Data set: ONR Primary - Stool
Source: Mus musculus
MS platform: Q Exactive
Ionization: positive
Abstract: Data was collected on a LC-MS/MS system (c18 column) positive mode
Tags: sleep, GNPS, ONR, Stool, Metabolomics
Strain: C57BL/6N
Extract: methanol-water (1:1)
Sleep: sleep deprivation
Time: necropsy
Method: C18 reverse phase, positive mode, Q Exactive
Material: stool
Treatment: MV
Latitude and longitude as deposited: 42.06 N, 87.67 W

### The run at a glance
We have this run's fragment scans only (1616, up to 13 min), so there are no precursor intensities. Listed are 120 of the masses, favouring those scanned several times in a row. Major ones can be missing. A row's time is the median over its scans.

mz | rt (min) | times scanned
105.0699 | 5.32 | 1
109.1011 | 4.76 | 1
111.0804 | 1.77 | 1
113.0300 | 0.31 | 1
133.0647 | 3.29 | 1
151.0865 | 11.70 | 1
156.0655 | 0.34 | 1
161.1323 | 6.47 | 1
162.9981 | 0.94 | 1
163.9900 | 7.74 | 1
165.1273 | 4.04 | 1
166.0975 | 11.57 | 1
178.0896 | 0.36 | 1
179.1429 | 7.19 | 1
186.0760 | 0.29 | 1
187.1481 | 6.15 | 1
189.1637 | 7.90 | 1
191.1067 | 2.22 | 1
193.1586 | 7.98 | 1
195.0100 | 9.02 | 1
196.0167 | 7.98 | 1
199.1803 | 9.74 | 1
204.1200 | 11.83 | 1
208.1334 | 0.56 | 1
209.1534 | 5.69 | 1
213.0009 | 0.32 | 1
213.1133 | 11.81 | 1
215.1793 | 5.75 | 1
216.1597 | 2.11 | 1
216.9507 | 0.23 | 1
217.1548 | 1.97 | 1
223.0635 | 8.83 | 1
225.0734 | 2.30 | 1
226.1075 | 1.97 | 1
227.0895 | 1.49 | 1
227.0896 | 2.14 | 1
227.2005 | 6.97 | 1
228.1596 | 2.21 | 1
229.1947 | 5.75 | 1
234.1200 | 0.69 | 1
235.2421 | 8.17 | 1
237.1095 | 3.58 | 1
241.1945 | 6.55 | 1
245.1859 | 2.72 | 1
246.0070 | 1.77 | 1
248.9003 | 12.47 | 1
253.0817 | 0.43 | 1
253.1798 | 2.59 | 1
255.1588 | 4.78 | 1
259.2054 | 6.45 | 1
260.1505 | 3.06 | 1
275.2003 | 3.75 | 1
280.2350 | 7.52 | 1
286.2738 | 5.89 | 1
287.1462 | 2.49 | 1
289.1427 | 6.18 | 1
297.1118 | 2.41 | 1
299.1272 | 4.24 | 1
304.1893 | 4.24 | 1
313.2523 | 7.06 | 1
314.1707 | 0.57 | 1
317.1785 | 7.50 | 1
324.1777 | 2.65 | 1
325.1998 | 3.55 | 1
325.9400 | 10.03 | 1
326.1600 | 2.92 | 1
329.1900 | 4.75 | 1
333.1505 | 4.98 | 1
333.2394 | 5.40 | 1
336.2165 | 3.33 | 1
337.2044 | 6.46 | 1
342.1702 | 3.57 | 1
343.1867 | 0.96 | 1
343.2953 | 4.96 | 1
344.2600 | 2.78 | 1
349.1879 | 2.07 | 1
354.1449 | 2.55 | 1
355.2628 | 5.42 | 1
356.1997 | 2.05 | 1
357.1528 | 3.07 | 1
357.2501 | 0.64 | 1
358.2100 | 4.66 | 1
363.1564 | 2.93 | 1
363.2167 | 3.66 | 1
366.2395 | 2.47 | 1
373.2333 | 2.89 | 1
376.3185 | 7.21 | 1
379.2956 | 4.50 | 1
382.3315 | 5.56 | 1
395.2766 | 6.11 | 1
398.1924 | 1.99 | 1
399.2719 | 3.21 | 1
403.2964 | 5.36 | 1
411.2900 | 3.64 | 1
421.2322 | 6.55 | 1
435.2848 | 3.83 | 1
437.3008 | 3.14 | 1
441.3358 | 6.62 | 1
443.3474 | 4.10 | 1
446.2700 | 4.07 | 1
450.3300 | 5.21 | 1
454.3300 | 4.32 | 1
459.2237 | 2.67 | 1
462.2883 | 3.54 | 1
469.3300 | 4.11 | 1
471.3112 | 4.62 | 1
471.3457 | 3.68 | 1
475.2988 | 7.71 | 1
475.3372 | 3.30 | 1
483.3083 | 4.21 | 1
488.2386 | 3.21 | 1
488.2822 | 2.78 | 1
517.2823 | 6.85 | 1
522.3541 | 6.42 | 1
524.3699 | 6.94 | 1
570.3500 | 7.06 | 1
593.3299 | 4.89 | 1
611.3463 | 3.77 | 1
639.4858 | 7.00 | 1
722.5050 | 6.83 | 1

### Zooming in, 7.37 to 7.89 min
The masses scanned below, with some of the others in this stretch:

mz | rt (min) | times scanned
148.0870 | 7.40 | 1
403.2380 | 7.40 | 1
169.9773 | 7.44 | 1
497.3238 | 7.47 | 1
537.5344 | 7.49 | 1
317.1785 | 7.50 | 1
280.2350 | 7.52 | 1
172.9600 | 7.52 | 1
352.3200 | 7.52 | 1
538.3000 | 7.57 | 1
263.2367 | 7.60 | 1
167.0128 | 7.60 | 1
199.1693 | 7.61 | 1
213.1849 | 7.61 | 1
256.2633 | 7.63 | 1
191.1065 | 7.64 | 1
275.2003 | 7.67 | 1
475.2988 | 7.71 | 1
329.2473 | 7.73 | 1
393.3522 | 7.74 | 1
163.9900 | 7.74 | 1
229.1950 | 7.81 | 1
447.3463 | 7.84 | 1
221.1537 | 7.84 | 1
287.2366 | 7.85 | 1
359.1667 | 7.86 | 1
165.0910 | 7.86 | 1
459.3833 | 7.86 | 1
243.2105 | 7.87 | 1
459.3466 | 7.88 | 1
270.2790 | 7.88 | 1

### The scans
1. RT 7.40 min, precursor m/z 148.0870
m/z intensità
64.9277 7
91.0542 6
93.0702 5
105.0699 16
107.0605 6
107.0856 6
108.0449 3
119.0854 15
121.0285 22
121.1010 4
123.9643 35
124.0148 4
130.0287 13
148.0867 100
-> Peaks explained: 107.0605 C6H7N2+, 93.0702 C7H9+, 91.0542 C7H7+. Ion formula probably C8H10N3+.

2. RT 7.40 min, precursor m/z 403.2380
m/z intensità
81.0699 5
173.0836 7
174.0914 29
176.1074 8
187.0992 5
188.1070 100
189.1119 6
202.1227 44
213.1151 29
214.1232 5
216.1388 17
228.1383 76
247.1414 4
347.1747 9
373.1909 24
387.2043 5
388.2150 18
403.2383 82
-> Assigned ions: 228.1383 C15H18NO+, 202.1227 C13H16NO+, 188.1070 C12H14NO+, 174.0914 C11H12NO+. Ion formula probably C26H31N2O2+. Confidence 0.88.

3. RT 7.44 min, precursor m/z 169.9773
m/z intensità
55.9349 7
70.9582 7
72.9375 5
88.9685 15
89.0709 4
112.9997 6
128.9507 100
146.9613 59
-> Likely inorganic or metal-containing ion. Confidence 0.80.

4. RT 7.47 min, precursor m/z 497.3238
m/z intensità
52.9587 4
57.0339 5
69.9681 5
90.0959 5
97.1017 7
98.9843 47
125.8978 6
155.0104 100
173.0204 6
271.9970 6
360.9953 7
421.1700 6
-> Peaks explained: 155.0104 C3H8O5P+, 98.9843 H4O4P+, 97.1017 C7H13+. Tentatively the lipid LPG O-18:1 (C24H49O8P, [M+H]+). Confidence 0.54.

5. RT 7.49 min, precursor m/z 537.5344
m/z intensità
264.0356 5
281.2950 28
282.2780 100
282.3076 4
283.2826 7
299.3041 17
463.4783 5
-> Fragments: 282.2780 C18H36NO+, 281.2950 C18H37N2+. Tentatively N-[2-(hexadecanoylamino)ethyl]hexadecanamide, CCCCCCCCCCCCCCCC(=O)NCCNC(=O)CCCCCCCCCCCCCCC or a related isomer (C34H68N2O2, [M+H]+). Confidence 0.68. Likely class: Fatty Acyls.

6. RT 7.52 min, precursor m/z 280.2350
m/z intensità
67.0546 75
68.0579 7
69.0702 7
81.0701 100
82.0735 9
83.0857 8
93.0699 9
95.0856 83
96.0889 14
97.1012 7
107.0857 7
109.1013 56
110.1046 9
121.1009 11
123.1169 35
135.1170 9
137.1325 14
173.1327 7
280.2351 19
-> Ion formula C18H31O2+; adduct and structure open. Confidence 0.98. Likely class: Fatty Acyls. The selected precursor is its M+1 isotope peak.

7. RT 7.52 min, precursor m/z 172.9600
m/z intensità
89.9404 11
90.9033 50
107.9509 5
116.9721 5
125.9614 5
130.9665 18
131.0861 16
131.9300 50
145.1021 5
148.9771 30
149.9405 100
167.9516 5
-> Likely inorganic or metal-containing ion. Confidence 0.80.

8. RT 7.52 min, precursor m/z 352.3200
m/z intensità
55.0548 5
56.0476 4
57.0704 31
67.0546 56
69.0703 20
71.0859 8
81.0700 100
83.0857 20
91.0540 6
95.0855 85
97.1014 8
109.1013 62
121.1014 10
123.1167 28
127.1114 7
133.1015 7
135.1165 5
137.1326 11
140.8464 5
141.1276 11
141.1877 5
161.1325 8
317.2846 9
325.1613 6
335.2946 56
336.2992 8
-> Peaks explained: 109.1013 C8H13+, 95.0855 C7H11+, 81.0700 C6H9+. C22H42NO2+; most likely C22H38O2 as [M+NH4]+. No structure assigned. Confidence 0.91. Likely class: Fatty Acyls.

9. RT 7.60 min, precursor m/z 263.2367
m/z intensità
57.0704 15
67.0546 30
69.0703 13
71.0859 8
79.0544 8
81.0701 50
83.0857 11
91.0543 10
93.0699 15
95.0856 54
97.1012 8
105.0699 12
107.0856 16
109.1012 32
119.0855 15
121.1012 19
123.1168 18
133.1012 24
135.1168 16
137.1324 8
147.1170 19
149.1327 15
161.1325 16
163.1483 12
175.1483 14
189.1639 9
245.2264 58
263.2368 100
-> Assigned ions: 245.2264 C18H29+, 133.1012 C10H13+, 109.1012 C8H13+, 95.0856 C7H11+, 81.0701 C6H9+, 67.0546 C5H7+. Ion formula C18H31O+; adduct and structure open. Confidence 1.00. Likely class: Fatty Acyls.

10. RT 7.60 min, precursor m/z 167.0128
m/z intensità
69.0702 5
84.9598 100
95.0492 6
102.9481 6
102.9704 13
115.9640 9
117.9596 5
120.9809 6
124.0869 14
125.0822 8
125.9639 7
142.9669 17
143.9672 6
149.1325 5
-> Likely inorganic or metal-containing ion. Confidence 0.80.

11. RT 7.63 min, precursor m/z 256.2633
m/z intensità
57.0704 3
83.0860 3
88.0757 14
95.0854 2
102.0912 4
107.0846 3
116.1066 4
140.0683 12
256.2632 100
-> Fragments: 116.1066 C6H14NO+, 107.0846 C8H11+, 102.0912 C5H12NO+, 88.0757 C4H10NO+, 83.0860 C6H11+, 57.0704 C4H9+. Palmitamide, CCCCCCCCCCCCCCCC(N)=O or a close isomer (C16H33NO, [M+H]+). Confidence 0.90. Likely class: Fatty Acyls.

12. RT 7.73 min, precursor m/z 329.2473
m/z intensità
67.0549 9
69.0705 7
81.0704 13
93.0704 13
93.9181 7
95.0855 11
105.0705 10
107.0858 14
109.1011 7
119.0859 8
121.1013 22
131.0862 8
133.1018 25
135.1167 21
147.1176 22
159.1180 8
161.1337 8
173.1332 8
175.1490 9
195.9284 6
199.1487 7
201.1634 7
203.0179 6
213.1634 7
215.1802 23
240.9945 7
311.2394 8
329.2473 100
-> Fragment formulas: 215.1802 C16H23+, 147.1176 C11H15+, 135.1167 C10H15+, 133.1018 C10H13+, 121.1013 C9H13+, 107.0858 C8H11+. Ion formula C22H33O2+; adduct and structure open. Confidence 1.00. Likely class: Fatty Acyls.

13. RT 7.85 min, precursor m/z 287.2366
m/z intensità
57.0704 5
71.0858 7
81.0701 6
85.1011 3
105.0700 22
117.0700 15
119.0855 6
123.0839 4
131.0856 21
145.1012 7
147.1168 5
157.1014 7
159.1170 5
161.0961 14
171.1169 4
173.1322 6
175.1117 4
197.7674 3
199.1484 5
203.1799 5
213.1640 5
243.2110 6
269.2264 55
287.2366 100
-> Fragments: 269.2264 C20H29+, 131.0856 C10H11+, 105.0700 C8H9+. Ion formula C20H31O+; adduct and structure open. Confidence 1.00.

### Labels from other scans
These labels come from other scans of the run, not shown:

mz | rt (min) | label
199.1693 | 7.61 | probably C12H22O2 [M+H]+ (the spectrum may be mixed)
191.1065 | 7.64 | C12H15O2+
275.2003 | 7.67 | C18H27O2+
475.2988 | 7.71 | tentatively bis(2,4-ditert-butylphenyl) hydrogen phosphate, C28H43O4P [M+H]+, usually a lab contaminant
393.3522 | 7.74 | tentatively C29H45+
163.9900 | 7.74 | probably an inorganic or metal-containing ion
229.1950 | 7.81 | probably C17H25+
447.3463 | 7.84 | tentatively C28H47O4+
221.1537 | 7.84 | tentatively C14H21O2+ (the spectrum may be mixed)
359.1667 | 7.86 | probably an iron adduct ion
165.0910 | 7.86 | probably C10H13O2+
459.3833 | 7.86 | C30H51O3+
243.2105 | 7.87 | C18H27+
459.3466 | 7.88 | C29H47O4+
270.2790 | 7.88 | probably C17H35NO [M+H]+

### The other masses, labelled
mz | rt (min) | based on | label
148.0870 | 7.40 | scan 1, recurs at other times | tentatively C8H10N3+ (perhaps background, or a peak's tail)
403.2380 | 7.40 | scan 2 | tentatively C26H31N2O2+
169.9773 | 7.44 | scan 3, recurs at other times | probably an inorganic or metal-containing ion (perhaps background, or a peak's tail)
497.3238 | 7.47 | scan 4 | tentatively LPG O-18:1, C24H49O8P [M+H]+
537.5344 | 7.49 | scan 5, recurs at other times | tentatively N-[2-(hexadecanoylamino)ethyl]hexadecanamide or an isomer, C34H68N2O2 [M+H]+, usually a lab contaminant (perhaps background, or a peak's tail)
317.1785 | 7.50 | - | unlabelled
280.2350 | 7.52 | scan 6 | perhaps an isotope peak of C18H31O2+
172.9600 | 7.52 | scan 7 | probably an inorganic or metal-containing ion
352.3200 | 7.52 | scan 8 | probably C22H38O2 [M+NH4]+
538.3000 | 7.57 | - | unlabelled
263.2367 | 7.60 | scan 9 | C18H31O+
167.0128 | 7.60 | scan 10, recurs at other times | probably an inorganic or metal-containing ion (perhaps background, or a peak's tail)
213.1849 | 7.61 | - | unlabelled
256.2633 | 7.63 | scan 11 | Palmitamide or an isomer, C16H33NO [M+H]+, usually a lab contaminant
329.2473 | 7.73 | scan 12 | C22H33O2+
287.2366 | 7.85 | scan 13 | C20H31O+